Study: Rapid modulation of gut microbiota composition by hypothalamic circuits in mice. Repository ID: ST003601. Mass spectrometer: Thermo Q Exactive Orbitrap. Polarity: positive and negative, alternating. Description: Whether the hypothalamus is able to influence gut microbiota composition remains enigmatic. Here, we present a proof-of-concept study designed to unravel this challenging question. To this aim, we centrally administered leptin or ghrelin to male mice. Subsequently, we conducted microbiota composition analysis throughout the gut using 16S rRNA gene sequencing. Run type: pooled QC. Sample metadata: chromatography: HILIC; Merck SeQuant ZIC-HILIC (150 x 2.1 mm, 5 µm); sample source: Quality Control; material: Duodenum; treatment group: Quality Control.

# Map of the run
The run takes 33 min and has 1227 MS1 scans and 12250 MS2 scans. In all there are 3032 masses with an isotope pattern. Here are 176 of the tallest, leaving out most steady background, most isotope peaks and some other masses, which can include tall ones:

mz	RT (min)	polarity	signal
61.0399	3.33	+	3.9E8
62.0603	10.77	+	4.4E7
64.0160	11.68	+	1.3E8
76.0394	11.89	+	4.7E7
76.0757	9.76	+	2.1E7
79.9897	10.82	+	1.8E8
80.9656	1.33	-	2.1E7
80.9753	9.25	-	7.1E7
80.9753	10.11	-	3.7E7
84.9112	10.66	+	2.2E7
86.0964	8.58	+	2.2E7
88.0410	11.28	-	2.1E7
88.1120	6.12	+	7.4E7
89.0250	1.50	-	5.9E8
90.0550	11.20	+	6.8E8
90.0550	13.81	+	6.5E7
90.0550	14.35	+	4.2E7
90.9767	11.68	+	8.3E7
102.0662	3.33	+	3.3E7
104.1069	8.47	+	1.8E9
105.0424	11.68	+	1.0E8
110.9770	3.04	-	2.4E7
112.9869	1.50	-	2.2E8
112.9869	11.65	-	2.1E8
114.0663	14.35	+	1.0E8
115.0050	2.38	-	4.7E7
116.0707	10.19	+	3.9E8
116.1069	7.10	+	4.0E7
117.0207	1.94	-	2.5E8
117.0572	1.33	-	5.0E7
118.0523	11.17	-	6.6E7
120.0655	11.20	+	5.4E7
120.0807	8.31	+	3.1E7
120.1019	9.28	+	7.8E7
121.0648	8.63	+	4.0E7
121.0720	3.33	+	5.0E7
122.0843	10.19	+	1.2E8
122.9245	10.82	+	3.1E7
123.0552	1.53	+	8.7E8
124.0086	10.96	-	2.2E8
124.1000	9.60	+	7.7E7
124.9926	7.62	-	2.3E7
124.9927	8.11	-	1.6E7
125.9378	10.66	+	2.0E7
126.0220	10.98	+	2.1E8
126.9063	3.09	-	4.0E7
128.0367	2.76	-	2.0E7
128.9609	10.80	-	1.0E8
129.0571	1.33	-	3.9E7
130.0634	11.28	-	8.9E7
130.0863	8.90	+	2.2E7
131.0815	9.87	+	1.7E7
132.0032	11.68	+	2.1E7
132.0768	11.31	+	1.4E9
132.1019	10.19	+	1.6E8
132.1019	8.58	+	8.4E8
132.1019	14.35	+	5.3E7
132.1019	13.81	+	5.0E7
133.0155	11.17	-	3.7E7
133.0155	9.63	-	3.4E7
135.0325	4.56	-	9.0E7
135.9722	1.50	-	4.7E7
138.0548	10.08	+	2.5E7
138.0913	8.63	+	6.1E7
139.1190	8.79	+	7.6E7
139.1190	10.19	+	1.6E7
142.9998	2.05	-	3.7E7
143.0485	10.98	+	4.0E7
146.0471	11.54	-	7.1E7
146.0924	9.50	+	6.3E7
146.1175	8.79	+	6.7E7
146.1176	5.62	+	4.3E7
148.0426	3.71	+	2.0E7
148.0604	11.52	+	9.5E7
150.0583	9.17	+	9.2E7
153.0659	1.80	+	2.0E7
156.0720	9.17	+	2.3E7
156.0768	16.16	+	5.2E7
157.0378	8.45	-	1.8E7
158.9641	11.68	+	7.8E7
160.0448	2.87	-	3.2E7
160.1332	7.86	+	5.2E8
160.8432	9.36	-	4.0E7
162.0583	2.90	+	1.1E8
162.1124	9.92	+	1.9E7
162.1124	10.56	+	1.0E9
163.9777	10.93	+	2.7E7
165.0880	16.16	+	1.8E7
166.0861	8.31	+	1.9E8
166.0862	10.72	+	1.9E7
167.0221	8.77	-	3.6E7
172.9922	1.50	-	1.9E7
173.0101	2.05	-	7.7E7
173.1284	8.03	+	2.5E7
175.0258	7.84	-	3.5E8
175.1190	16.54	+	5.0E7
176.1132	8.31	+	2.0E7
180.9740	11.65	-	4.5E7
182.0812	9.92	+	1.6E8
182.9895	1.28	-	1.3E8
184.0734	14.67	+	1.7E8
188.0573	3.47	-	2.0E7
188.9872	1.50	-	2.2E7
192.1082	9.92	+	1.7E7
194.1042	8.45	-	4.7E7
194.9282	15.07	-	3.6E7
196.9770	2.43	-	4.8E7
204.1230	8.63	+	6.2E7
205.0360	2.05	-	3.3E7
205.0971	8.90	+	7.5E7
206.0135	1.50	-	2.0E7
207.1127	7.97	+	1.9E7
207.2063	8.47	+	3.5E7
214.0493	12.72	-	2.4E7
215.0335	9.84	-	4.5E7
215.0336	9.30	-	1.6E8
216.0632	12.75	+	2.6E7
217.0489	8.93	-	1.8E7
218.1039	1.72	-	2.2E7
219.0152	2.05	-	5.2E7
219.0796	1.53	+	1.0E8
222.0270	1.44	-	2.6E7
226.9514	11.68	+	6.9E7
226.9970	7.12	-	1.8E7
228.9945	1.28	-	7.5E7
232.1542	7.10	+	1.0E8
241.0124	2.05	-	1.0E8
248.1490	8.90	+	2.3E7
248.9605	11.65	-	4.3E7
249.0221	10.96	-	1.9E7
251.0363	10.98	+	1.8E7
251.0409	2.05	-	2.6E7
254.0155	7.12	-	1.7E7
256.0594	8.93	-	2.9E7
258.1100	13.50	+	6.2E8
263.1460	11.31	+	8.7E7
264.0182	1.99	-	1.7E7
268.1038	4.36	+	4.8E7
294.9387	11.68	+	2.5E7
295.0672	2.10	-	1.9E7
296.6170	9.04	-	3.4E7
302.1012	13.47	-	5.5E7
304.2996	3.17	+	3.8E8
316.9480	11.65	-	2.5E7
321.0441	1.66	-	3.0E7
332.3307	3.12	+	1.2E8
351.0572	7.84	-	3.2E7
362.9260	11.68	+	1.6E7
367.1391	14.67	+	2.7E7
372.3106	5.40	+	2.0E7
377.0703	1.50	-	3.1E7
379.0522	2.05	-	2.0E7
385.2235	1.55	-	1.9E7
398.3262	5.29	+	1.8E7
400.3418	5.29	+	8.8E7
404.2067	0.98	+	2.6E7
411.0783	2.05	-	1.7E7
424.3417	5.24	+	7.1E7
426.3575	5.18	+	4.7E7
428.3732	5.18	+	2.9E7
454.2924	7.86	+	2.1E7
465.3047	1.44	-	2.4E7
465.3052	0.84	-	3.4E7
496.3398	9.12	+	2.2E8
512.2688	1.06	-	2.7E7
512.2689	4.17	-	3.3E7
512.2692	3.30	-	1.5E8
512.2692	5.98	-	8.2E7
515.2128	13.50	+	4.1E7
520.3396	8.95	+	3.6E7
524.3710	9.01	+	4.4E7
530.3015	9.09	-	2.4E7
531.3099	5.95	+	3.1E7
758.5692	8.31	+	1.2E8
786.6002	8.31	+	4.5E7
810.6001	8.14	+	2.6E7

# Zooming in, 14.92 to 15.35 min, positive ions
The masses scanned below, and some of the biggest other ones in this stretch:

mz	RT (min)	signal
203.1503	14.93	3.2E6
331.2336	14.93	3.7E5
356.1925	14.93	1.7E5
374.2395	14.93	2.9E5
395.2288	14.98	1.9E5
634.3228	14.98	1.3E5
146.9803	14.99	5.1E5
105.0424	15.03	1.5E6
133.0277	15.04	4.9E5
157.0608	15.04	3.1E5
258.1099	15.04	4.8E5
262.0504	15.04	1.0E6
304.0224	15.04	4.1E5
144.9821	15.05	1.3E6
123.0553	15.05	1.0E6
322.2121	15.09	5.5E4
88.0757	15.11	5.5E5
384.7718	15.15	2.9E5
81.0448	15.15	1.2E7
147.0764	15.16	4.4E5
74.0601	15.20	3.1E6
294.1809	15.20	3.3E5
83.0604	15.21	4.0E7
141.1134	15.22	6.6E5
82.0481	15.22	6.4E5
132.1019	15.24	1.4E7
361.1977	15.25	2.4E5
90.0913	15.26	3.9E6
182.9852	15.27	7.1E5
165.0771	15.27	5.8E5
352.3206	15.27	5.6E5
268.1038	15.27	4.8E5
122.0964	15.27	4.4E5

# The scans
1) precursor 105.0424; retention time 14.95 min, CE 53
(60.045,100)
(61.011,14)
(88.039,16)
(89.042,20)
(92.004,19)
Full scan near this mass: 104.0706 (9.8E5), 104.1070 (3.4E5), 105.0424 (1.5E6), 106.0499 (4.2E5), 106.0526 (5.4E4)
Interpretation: Best ion formula, uncertain: C4H6N2Na+. This ion alone may not settle the call. Some main peaks are unassigned, so the spectrum may be mixed.

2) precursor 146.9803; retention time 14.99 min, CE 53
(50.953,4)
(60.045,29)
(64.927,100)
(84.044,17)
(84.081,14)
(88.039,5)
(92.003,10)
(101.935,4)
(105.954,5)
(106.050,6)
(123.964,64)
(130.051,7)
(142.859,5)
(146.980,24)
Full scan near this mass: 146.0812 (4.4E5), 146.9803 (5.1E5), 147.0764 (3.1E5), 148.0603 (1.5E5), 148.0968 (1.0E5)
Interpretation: Likely inorganic or metal-containing ion. Estimated probability 0.80.

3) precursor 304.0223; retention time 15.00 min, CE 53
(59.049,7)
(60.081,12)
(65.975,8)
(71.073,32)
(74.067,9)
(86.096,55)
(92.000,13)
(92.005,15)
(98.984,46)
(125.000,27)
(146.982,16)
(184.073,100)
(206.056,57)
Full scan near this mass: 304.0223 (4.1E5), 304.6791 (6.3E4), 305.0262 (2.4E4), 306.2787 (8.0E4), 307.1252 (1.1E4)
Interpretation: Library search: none. No formula scored well. Small ions: 86.096 C5H12N+, 60.081 C3H10N+, 59.049 C3H7O+.

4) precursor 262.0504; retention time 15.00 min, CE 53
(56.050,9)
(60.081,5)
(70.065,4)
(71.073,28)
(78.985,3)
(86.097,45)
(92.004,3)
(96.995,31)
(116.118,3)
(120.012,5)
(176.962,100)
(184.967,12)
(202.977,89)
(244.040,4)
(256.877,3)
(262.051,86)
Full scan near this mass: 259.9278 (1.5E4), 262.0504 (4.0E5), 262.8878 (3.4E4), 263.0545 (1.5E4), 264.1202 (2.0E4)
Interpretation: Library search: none. Candidate ion formulas, none certain: C6H17NO6PS+ 0.14. Precursor loses C3H9N to 202.977. Small ions: 56.050 C3H6N+.

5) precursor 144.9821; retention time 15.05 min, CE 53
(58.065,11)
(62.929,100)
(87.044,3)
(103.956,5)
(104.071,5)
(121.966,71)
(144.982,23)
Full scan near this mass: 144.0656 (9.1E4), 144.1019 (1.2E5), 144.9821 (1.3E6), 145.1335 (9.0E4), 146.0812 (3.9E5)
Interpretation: Likely inorganic or metal-containing ion. Estimated probability 0.80.

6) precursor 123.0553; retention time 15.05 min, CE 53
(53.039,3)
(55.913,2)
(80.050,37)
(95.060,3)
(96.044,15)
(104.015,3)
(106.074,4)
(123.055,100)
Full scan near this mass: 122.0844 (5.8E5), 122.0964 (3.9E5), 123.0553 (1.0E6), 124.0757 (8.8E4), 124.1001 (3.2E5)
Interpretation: [M+H]+ of C6H6N2O; best candidate, uncertain: Nicotinamide, NC(=O)c1cccnc1. Estimated probability 0.63. Likely class: Pyridines and derivatives.
Fragment ions:
- 123.055: C6H7N2O+ precursor
- 96.044: C5H6NO+ (loss of HCN)
- 95.060: C5H7N2+ (loss of CO)
- 80.050: C5H6N+ (loss of HNCO)
- 53.039: C4H5+ (loss of C2H2N2O)
Candidates for C6H6N2O [M+H]+, with the chance of each:
- 0.63 Nicotinamide, NC(=O)c1cccnc1
- 0.37 other

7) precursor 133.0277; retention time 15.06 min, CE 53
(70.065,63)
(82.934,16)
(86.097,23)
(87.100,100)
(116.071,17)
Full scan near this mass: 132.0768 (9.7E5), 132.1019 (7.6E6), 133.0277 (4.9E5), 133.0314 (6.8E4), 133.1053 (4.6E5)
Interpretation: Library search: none. No formula scored well. Small ions: 70.065 C4H8N+. Commonly read as 70.065 (proline immonium), though other structures fit. The spectrum may be mixed.

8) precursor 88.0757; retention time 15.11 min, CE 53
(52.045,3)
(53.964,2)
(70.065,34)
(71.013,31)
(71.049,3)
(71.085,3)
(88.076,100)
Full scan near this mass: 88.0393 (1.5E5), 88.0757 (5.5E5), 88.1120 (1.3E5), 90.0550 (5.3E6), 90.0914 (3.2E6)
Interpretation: Likely formula C4H9NO ([M+H]+, ion C4H10NO+). This scan alone may not settle the call. Estimated probability 0.76.
Fragment ions:
- 88.076: C4H10NO+ precursor
- 71.049: C4H7O+ (loss of NH3)
- 70.065: C4H8N+ (loss of H2O)
Candidates for C4H9NO [M+H]+, with the chance of each:
- 0.24 2-(1-Aziridinyl)ethanol, OCCN1CC1
- 0.06 2-aminobut-3-en-2-ol, C=CC(C)(N)O
- 0.05 3-aminobut-3-en-2-ol, C=C(N)C(C)O
- 0.65 other

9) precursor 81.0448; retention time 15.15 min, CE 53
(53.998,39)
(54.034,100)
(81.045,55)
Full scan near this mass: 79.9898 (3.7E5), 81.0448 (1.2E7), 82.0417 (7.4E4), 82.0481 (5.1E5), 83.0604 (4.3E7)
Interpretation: Likely formula C4H4N2 ([M+H]+, ion C4H5N2+). Estimated probability 0.88.
Fragment ions:
- 81.045: C4H5N2+ precursor
- 54.034: C3H4N+ (loss of HCN)
Candidates for C4H4N2 [M+H]+, with the chance of each:
- 0.29 Pyrimidine, c1cncnc1
- 0.07 Pyridazine, c1ccnnc1
- 0.07 Pyrazine, c1cnccn1
- 0.57 other

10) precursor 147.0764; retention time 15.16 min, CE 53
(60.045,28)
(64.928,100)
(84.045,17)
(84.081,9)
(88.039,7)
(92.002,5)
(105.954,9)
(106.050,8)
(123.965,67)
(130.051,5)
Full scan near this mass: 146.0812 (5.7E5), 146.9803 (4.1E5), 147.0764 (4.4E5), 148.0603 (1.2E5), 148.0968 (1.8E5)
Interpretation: The ion is C5H11N2O3+. Some main peaks are unassigned, so the spectrum may be mixed. The spectrum may be mixed.

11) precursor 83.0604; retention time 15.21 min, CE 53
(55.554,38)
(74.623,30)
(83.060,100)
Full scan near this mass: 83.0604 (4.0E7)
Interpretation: The ion is C4H7N2+. This scan alone may not settle the call.

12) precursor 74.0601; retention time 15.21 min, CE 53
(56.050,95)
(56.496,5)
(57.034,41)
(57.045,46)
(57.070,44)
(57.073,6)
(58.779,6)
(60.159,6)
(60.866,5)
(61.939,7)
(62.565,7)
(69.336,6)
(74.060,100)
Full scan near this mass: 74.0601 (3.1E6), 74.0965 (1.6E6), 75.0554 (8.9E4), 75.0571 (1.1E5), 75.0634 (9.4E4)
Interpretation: Likely formula C3H7NO ([M+H]+, ion C3H8NO+). This scan alone may not settle the call. Estimated probability 0.89.
Fragment ions:
- 74.060: C3H8NO+ precursor
- 57.034: C3H5O+ (loss of NH3)
- 56.050: C3H6N+ (loss of H2O)
Candidates for C3H7NO [M+H]+, with the chance of each:
- 0.14 Propanamide, CCC(N)=O
- 0.13 Aminoacetone, CC(=O)CN
- 0.05 3-Aminopropanal, NCCC=O
- 0.03 2-aminocyclopropan-1-ol, NC1CC1O
- 0.65 other

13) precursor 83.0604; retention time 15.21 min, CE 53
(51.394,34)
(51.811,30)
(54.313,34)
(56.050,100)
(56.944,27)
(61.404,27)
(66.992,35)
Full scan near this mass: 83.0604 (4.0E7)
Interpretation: Likely formula C4H6N2 ([M+H]+, ion C4H7N2+). Some main peaks are unassigned, so the spectrum may be mixed.

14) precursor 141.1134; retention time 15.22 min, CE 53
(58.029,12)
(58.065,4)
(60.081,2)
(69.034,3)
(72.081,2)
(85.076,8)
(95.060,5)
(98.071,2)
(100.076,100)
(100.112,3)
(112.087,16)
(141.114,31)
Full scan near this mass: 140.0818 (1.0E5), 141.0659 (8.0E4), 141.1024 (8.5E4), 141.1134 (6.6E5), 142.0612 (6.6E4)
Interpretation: The ion is C6H13N4+.

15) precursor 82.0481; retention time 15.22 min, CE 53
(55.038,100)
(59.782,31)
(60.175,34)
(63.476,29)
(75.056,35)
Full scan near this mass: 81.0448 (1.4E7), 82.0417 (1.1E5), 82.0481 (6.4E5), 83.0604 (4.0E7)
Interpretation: The ion is C4H5N2+. The selected precursor is its M+1 isotope peak.

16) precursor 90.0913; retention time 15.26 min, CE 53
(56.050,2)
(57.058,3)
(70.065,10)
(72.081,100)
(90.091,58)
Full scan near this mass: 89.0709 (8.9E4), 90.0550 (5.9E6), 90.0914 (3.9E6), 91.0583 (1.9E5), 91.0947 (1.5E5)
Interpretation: [M+H]+ of C4H11NO, probably Dimethylethanolamine, CN(C)CCO. Estimated probability 0.77. Likely class: Organonitrogen compounds. The spectrum may be mixed.
Fragment ions:
- 90.091: C4H12NO+ precursor
- 72.081: C4H10N+ (loss of H2O)
Candidates for C4H11NO [M+H]+, with the chance of each:
- 0.77 Dimethylethanolamine, CN(C)CCO
- 0.23 other

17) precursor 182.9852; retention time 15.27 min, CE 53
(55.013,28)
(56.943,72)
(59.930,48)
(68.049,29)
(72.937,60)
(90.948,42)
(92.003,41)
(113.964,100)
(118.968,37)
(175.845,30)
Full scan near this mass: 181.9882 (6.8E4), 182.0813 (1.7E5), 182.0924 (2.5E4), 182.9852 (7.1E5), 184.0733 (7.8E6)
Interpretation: Likely inorganic or metal-containing ion. Estimated probability 0.80.

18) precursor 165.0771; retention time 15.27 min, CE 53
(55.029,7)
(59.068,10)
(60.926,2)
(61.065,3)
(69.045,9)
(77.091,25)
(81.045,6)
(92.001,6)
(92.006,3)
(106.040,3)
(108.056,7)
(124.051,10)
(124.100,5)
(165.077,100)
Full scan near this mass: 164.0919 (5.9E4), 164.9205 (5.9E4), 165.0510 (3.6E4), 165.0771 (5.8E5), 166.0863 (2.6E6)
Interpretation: Best ion formula, uncertain: C7H9N4O+. Estimated probability 0.84. Likely class: Imidazopyrimidines.
Fragment ions:
- 165.077: C7H9N4O+ precursor
- 124.051: C5H6N3O+ (loss of C2H3N)
- 108.056: C5H6N3+ (loss of C2H3NO)
- 106.040: C5H4N3+ (loss of C2H5NO)
- 92.001: C4N2O+•
- 81.045: C4H5N2+ (loss of C3H4N2O)
- 69.045: C3H5N2+ (loss of C4H4N2O)
- 55.029: C2H3N2+

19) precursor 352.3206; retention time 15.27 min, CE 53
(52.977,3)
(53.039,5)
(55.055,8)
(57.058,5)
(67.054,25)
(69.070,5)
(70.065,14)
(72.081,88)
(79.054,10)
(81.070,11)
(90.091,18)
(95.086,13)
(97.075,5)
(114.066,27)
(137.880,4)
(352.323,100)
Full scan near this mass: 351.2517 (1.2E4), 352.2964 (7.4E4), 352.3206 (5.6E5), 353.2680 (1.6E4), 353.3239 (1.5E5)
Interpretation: [M+H]+ of C22H41NO2; a weak lead is 2-(dimethylamino)ethyl (9Z,12Z)-octadeca-9,12-dienoate, CCCCCC=CCC=CCCCCCCCC(=O)OCCN(C)C or something close to it. Estimated probability 0.56. Likely class: Fatty Acyls.
Fragment ions:
- 352.323: C22H42NO2+ precursor
- 95.086: C7H11+
- 90.091: C4H12NO+
- 81.070: C6H9+
- 79.054: C6H7+
- 72.081: C4H10N+
- 70.065: C4H8N+
- 69.070: C5H9+
- 67.054: C5H7+
- 55.055: C4H7+
- 53.039: C4H5+

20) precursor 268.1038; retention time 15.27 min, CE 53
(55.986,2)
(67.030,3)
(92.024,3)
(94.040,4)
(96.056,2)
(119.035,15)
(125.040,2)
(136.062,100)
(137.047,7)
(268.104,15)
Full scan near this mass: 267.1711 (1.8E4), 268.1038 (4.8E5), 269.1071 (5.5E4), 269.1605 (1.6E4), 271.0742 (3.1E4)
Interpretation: [M+H]+ of C10H13N5O4, probably Adenosine, Nc1ncnc2c1ncn2C1OC(CO)C(O)C1O. Estimated probability 0.84. Likely class: Purine nucleosides.
Fragment ions:
- 268.104: C10H14N5O4+ precursor
- 137.047: C5H5N4O+
- 136.062: C5H6N5+ protonated adenine
Candidates for C10H13N5O4 [M+H]+, with the chance of each:
- 0.84 Adenosine, Nc1ncnc2c1ncn2C1OC(CO)C(O)C1O
- 0.16 other

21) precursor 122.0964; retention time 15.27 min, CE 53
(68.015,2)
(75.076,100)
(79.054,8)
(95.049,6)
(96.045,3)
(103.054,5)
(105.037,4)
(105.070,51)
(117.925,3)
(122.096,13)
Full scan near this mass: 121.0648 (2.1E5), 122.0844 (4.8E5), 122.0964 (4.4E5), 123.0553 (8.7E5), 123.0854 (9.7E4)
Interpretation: The ion is C8H12N+. Some main peaks are unassigned, so the spectrum may be mixed. The spectrum may be mixed.

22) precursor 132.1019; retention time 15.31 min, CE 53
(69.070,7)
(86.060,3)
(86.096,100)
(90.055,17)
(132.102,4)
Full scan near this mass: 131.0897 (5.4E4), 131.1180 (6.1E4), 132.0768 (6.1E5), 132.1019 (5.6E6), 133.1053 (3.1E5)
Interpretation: [M+H]+ of C6H13NO2; a weak lead is Leucine, CC(C)CC(N)C(=O)O or something close to it. Estimated probability 0.55. Likely class: Carboxylic acids and derivatives.
Fragment ions:
- 132.102: C6H14NO2+ precursor
- 90.055: C3H8NO2+ (loss of C3H6)
- 86.096: C5H12N+ (loss of CH2O2)
- 69.070: C5H9+ (loss of CH5NO2)

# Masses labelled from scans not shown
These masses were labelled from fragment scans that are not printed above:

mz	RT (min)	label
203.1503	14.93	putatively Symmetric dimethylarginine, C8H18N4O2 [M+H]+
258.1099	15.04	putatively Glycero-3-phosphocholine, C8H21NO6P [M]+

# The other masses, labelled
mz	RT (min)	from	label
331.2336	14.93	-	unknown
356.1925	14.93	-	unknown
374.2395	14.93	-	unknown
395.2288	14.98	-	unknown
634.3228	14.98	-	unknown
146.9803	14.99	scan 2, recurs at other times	probably an inorganic or metal-containing ion (perhaps background, or a peak's tail)
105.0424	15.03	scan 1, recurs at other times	tentatively C4H6N2Na+ (the spectrum may be mixed) (perhaps background, or a peak's tail)
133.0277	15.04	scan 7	unknown
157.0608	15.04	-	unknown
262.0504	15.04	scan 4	unknown
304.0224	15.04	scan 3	unknown
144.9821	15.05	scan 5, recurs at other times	probably an inorganic or metal-containing ion (perhaps background, or a peak's tail)
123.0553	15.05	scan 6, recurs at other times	tentatively Nicotinamide, C6H6N2O [M+H]+ (perhaps background, or a peak's tail)
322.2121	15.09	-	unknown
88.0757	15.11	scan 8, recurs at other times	probably C4H9NO [M+H]+ (perhaps background, or a peak's tail)
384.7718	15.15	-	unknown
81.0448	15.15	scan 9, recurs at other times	probably C4H4N2 [M+H]+ (perhaps background, or a peak's tail)
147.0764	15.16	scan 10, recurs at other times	probably C5H11N2O3+ (the spectrum may be mixed) (perhaps background, or a peak's tail)
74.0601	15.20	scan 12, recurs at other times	probably C3H7NO [M+H]+ (perhaps background, or a peak's tail)
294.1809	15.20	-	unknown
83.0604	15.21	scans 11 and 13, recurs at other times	probably C4H6N2 [M+H]+ (the spectrum may be mixed) (perhaps background, or a peak's tail)
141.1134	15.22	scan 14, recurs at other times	probably C6H13N4+ (perhaps background, or a peak's tail)
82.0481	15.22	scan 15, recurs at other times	perhaps an isotope peak of C4H5N2+ (perhaps background, or a peak's tail)
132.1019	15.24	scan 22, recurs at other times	tentatively Leucine or an isomer, C6H13NO2 [M+H]+ (perhaps background, or a peak's tail)
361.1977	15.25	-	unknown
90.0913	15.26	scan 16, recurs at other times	likely Dimethylethanolamine, C4H11NO [M+H]+ (the spectrum may be mixed) (perhaps background, or a peak's tail)
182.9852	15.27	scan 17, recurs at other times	probably an inorganic or metal-containing ion (perhaps background, or a peak's tail)
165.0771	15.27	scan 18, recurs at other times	tentatively C7H9N4O+ (perhaps background, or a peak's tail)
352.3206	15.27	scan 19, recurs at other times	tentatively 2-(dimethylamino)ethyl (9Z,12Z)-octadeca-9,12-dienoate or an isomer, C22H41NO2 [M+H]+ (perhaps background, or a peak's tail)
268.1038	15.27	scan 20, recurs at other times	likely Adenosine, C10H13N5O4 [M+H]+ (perhaps background, or a peak's tail)
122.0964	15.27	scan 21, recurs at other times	probably C8H12N+ (the spectrum may be mixed) (perhaps background, or a peak's tail)